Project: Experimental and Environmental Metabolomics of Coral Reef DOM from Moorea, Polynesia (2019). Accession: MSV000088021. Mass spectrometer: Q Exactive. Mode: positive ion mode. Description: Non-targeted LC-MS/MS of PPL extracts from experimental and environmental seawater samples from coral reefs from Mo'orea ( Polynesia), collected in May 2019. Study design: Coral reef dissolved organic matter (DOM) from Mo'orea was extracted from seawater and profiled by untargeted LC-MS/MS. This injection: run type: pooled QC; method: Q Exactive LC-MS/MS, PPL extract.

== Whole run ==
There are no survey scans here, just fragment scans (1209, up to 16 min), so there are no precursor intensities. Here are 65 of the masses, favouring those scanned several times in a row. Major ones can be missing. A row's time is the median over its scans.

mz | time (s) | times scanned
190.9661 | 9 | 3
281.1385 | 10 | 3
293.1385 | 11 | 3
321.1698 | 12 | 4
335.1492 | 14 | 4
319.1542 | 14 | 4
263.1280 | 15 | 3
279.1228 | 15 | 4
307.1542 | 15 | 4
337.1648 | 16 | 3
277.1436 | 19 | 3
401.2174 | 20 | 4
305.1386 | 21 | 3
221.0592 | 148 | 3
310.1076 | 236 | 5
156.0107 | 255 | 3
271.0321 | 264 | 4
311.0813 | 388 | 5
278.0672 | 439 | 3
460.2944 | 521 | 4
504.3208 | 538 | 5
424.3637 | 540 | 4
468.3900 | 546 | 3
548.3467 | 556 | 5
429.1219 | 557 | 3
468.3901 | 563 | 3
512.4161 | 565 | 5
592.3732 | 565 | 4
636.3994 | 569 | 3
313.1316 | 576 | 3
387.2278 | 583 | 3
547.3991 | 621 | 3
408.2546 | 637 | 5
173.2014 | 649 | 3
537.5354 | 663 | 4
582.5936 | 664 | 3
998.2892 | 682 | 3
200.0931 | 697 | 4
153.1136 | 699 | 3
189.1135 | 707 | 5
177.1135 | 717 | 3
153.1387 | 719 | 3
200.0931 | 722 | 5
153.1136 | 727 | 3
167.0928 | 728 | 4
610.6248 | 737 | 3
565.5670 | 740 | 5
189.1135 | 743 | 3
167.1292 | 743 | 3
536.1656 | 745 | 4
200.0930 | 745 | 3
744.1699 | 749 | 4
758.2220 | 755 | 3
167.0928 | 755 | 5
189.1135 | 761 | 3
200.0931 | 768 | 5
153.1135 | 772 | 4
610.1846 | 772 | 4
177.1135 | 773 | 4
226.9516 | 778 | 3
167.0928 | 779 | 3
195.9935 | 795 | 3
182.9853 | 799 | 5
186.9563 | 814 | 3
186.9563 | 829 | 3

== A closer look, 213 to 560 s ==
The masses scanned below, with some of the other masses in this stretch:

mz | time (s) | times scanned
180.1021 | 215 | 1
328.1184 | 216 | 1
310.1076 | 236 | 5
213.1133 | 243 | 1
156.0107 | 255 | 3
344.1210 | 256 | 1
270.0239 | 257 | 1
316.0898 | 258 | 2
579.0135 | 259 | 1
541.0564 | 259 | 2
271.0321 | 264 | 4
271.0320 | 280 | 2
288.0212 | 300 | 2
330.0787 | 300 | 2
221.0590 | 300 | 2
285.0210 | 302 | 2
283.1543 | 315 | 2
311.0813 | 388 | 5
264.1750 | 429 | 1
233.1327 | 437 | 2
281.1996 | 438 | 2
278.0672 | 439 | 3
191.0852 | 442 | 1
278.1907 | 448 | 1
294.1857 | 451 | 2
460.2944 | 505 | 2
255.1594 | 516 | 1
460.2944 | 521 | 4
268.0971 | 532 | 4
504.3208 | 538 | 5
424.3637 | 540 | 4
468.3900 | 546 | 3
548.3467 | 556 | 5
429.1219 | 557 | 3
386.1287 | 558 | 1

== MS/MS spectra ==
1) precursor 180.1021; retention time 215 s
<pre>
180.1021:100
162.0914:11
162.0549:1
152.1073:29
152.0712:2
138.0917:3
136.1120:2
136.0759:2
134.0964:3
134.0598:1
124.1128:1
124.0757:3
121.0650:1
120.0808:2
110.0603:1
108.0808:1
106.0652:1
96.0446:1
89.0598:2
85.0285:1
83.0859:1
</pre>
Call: [M+H]+ of C10H13NO2, probably fusaric acid, CCCCc1ccc(C(=O)O)nc1. Class: Pyridines and derivatives.
Peak assignments:
- 180.1021 = C10H14NO2+ precursor
- 162.0914 = C10H12NO+ loss of H2O
- 152.1073 = C9H14NO+ loss of CO
- 152.0712 = C8H10NO2+ loss of C2H4
- 138.0917 = C8H12NO+ loss of C2H2O
- 136.1120 = C9H14N+ loss of CO2
- 136.0759 = C8H10NO+ loss of C2H4O
- 134.0964 = C9H12N+ loss of CH2O2
- 134.0598 = C8H8NO+ loss of C2H6O
- 124.0757 = C7H10NO+ loss of C3H4O
- 121.0650 = C8H9O+ loss of C2H5NO
- 120.0808 = C8H10N+ loss of C2H4O2
- 110.0603 = C6H8NO+ loss of C4H6O
- 85.0285 = C4H5O2+ loss of C6H9N
Ranked candidates for C10H13NO2 [M+H]+:
- fusaric acid, CCCCc1ccc(C(=O)O)nc1: 86%
- other: 14%

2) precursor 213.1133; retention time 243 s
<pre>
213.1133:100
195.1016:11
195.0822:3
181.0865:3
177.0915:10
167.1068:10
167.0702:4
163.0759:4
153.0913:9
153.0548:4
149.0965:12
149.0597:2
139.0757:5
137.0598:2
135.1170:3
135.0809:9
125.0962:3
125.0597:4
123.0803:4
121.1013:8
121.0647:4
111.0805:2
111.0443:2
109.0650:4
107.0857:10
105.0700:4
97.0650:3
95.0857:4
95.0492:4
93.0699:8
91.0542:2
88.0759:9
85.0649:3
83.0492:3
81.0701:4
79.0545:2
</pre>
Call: The ion is C11H17O4+.
Peak assignments:
- 213.1133 = C11H17O4+ precursor
- 195.1016 = C11H15O3+ loss of H2O
- 181.0865 = C10H13O3+ loss of CH4O
- 177.0915 = C11H13O2+ loss of 2 H2O
- 167.1068 = C10H15O2+ loss of CH2O2
- 167.0702 = C9H11O3+ loss of C2H6O
- 163.0759 = C10H11O2+
- 153.0913 = C9H13O2+ loss of C2H4O2
- 153.0548 = C8H9O3+ loss of C3H8O
- 149.0965 = C10H13O+ loss of CH2O2 + H2O
- 149.0597 = C9H9O2+
- 139.0757 = C8H11O2+ loss of C3H6O2
- 137.0598 = C8H9O2+ loss of C3H8O2
- 135.1170 = C10H15+ loss of CH2O4
- 135.0809 = C9H11O+ loss of C2H6O3
- 125.0962 = C8H13O+ loss of C3H4O3
- 125.0597 = C7H9O2+ loss of C4H8O2
- 123.0803 = C8H11O+ loss of C3H6O3
- 121.1013 = C9H13+ loss of C2H4O4
- 121.0647 = C8H9O+ loss of C3H8O3
- 111.0805 = C7H11O+
- 111.0443 = C6H7O2+
- 109.0650 = C7H9O+
- 107.0857 = C8H11+
- 105.0700 = C8H9+
- 97.0650 = C6H9O+
- 95.0857 = C7H11+
- 95.0492 = C6H7O+
- 93.0699 = C7H9+
- 91.0542 = C7H7+
- 85.0649 = C5H9O+
- 83.0492 = C5H7O+
- 81.0701 = C6H9+
- 79.0545 = C6H7+

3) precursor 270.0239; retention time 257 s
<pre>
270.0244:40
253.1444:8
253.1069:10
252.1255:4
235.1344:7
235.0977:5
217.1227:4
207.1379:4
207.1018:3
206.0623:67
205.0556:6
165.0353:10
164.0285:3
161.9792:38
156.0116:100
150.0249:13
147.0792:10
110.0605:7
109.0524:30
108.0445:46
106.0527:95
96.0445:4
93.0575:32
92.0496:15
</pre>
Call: Fragments with one fitting formula: 108.0445 C6H6NO+.

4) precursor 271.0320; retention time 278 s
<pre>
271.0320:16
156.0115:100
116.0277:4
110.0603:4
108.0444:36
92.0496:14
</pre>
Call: C9H10N4O2S2, [M+H]+: sulfamethizole or an isomer (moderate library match). Cc1nnc(NS(=O)(=O)c2ccc(N)cc2)s1. (Benzenoids > Benzene and substituted derivatives).
Peak assignments:
- 271.0320 = C9H11N4O2S2+ precursor
- 156.0115 = C6H6NO2S+
- 116.0277 = C3H6N3S+
- 110.0603 = C6H8NO+
- 108.0444 = C6H6NO+
- 92.0496 = C6H6N+

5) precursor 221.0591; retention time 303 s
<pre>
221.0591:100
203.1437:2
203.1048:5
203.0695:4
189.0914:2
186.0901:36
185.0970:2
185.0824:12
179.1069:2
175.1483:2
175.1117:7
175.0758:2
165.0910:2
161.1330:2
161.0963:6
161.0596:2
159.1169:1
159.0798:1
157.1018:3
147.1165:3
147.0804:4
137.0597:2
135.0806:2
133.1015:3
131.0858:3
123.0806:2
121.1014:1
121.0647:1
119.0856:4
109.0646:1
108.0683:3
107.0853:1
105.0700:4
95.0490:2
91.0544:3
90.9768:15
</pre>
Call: Likely formula C10H9ClN4 ([M+H]+, ion C10H10ClN4+). A better scan would help confirm this.
Peak assignments:
- 221.0591 = C10H10ClN4+ precursor
- 186.0901 = C10H10N4+•
- 185.0824 = C10H9N4+ loss of HCl
- 105.0700 = C8H9+
- 91.0544 = C7H7+
Ranked candidates for C10H9ClN4 [M+H]+:
- 4-N-(6-chloropyridazin-3-yl)benzene-1,4-diamine, Nc1ccc(Nc2ccc(Cl)nn2)cc1: 26%
- 4-N-(5-chloropyrimidin-2-yl)benzene-1,4-diamine, Nc1ccc(Nc2ncc(Cl)cn2)cc1: 4%
- Nc1ccc(Nc2nccc(Cl)n2)cc1 (in silico): 3%
- other: 67%

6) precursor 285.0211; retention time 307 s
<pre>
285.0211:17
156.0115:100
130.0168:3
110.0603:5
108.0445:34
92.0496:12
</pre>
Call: Sulfachloropyridazine, C10H9ClN4O2S, [M+H]+, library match (level 2). SMILES Nc1ccc(S(=O)(=O)Nc2ccc(Cl)nn2)cc1 Stereochemistry is not determined. Belongs to Benzenoids / Benzene and substituted derivatives.
Peak assignments:
- 285.0211 = C10H10ClN4O2S+ precursor
- 156.0115 = C6H6NO2S+ (piece *S(=O)(=O)c1ccc(N)cc1)
- 130.0168 = C4H5ClN3+ (piece *Nc1ccc(Cl)nn1)
- 110.0603 = C6H8NO+
- 108.0445 = C6H6NO+
- 92.0496 = C6H6N+ (piece *c1ccc(N)cc1)

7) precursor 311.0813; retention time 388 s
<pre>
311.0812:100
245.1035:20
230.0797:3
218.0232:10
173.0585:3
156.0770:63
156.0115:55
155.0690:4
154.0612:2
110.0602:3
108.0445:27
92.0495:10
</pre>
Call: Putatively Sulfadimethoxine (C12H14N4O4S, [M+H]+): COc1cc(NS(=O)(=O)c2ccc(N)cc2)nc(OC)n1. (Benzenoids / Benzene and substituted derivatives).
Peak assignments:
- 311.0812 = C12H15N4O4S+ precursor
- 245.1035 = C12H13N4O2+ loss of H2O2S
- 218.0232 = C6H8N3O4S+ (piece *S(=O)(=O)Nc1cc(OC)nc(OC)n1)
- 156.0770 = C6H10N3O2+ (piece *Nc1cc(OC)nc(OC)n1)
- 156.0115 = C6H6NO2S+ (piece *S(=O)(=O)c1ccc(N)cc1)
- 154.0612 = C6H8N3O2+ (piece *Nc1cc(OC)nc(OC)n1)
- 110.0602 = C6H8NO+
- 108.0445 = C6H6NO+
- 92.0495 = C6H6N+ (piece *c1ccc(N)cc1)

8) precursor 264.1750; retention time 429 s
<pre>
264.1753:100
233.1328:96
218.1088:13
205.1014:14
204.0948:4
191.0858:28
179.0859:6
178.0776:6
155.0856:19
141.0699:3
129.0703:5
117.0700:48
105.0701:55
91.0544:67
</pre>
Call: Neutral formula C19H21N ([M+H]+); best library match Nortriptyline, SMILES CNCCC=C1c2ccccc2CCc2ccccc21. Compound class: Dibenzocycloheptenes.
Peak assignments:
- 264.1753 = C19H22N+ precursor
- 233.1328 = C18H17+ loss of CH5N
- 218.1088 = C17H14+•
- 205.1014 = C16H13+ (piece *C=C1c2ccccc2CCc2ccccc21)
- 191.0858 = C15H11+ loss of C4H11N
- 179.0859 = C14H11+ loss of C5H11N
- 155.0856 = C12H11+
- 141.0699 = C11H9+
- 129.0703 = C10H9+
- 117.0700 = C9H9+
- 105.0701 = C8H9+
- 91.0544 = C7H7+ benzyl/tropylium

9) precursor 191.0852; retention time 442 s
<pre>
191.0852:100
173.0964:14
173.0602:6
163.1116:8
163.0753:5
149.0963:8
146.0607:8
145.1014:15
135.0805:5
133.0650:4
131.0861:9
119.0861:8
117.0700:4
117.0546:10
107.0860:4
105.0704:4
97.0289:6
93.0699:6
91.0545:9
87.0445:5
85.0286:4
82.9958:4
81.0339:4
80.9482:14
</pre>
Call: The ion is C15H11+. May be an in-source fragment.

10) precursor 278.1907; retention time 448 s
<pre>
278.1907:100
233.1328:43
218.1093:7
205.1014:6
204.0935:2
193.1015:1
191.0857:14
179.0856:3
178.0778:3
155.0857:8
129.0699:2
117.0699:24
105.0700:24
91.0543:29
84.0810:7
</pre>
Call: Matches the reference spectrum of Amitriptyline. Formula C20H23N, ion [M+H]+, structure CN(C)CCC=C1c2ccccc2CCc2ccccc21. Class: Benzenoids > Dibenzocycloheptenes.
Peak assignments:
- 278.1907 = C20H24N+ precursor
- 233.1328 = C18H17+ loss of C2H7N
- 218.1093 = C17H14+•
- 205.1014 = C16H13+ (piece *C=C1c2ccccc2CCc2ccccc21)
- 193.1015 = C15H13+ loss of C5H11N
- 191.0857 = C15H11+ loss of C5H13N
- 179.0856 = C14H11+ loss of C6H13N
- 155.0857 = C12H11+
- 129.0699 = C10H9+
- 117.0699 = C9H9+
- 105.0700 = C8H9+
- 91.0543 = C7H7+ benzyl/tropylium
- 84.0810 = C5H10N+

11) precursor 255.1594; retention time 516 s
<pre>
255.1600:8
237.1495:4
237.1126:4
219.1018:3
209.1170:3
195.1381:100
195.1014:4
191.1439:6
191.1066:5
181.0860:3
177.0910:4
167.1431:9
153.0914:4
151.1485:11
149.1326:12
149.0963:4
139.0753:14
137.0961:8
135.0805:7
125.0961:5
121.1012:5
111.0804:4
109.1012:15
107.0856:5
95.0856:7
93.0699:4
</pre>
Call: The ion is C14H23O4+.
Peak assignments:
- 255.1600 = C14H23O4+ precursor
- 195.1381 = C12H19O2+ loss of C2H4O2
- 191.1439 = C13H19O+ loss of CH2O2 + H2O
- 191.1066 = C12H15O2+
- 167.1431 = C11H19O+ loss of C3H4O3
- 151.1485 = C11H19+
- 149.1326 = C11H17+
- 139.0753 = C8H11O2+
- 137.0961 = C9H13O+
- 135.0805 = C9H11O+
- 125.0961 = C8H13O+
- 121.1012 = C9H13+
- 109.1012 = C8H13+
- 107.0856 = C8H11+
- 95.0856 = C7H11+

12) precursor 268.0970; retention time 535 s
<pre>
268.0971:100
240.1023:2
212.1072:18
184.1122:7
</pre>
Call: The ion is C16H14NO3+. Class: Coumarins and derivatives.
Peak assignments:
- 268.0971 = C16H14NO3+ precursor
- 240.1023 = C15H14NO2+ loss of CO
- 212.1072 = C14H14NO+ loss of C2O2
- 184.1122 = C13H14N+ loss of C3O3

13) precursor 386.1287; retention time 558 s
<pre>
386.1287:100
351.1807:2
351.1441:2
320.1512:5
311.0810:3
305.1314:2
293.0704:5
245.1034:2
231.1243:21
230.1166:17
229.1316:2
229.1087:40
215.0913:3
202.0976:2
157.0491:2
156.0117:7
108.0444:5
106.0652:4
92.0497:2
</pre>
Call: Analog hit: Sulfapyrazole | Cc1cc(NS(=O)(=O)c2ccc(N)cc2)n(-c2ccccc2)n1 | [M+H]+ | delta +57.0215 | +C2H3NO. Likely C18H19N5O3S, observed as [M+H]+. The link is tentative.
Peak assignments:
- 386.1287 = C18H20N5O3S+ precursor
- 293.0704 = C12H13N4O3S+ loss of C6H7N
- 231.1243 = C12H15N4O+
- 230.1166 = C12H14N4O+•
- 229.1087 = C12H13N4O+
- 202.0976 = C11H12N3O+
- 156.0117 = C6H6NO2S+
- 108.0444 = C6H6NO+
- 106.0652 = C7H8N+
- 92.0497 = C6H6N+

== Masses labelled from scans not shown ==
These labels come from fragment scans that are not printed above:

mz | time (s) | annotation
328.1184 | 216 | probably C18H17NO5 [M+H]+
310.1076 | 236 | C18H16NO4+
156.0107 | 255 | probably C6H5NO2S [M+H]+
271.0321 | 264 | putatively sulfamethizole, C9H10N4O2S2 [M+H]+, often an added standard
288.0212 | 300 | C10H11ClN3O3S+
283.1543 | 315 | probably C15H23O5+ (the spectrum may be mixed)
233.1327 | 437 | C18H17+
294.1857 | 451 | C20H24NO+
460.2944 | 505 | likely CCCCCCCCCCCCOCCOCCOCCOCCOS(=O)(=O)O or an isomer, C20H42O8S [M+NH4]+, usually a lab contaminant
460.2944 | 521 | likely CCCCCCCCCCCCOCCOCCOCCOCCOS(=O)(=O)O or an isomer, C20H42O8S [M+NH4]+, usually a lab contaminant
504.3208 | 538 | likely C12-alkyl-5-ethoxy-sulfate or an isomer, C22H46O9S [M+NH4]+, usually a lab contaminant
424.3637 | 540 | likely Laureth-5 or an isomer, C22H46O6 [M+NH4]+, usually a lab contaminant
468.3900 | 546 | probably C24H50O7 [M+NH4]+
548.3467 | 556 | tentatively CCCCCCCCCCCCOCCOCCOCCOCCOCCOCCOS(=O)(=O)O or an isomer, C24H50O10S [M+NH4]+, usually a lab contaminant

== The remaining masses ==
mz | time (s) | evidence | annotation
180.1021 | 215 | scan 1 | likely fusaric acid, C10H13NO2 [M+H]+
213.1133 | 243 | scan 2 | C11H17O4+
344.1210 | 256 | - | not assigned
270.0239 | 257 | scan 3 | not assigned
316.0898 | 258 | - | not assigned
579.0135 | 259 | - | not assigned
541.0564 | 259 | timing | probably [2M+H]+ of the molecule that gives 271.0321 (putatively sulfamethizole), often an added standard
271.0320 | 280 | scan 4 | tentatively sulfamethizole or an isomer, C9H10N4O2S2 [M+H]+, often an added standard
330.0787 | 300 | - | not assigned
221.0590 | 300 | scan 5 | probably C10H9ClN4 [M+H]+
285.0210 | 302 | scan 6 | putatively Sulfachloropyridazine, C10H9ClN4O2S [M+H]+, often an added standard
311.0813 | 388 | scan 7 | putatively Sulfadimethoxine, C12H14N4O4S [M+H]+, often an added standard
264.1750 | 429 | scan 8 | putatively Nortriptyline, C19H21N [M+H]+
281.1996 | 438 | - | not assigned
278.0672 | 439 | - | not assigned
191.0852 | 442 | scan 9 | probably C15H11+
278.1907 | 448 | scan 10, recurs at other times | putatively Amitriptyline, C20H23N [M+H]+ (perhaps background, or a peak's tail)
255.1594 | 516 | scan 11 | C14H23O4+
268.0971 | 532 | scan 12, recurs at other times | C16H14NO3+ (perhaps background, or a peak's tail)
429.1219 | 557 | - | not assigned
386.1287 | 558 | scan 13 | probably C18H19N5O3S [M+H]+

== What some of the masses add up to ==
- At 264 s, 2 masses probably come from one molecule, putatively sulfamethizole (C9H10N4O2S2), often an added standard: 271.0321 [M+H]+ and 541.0564 [2M+H]+.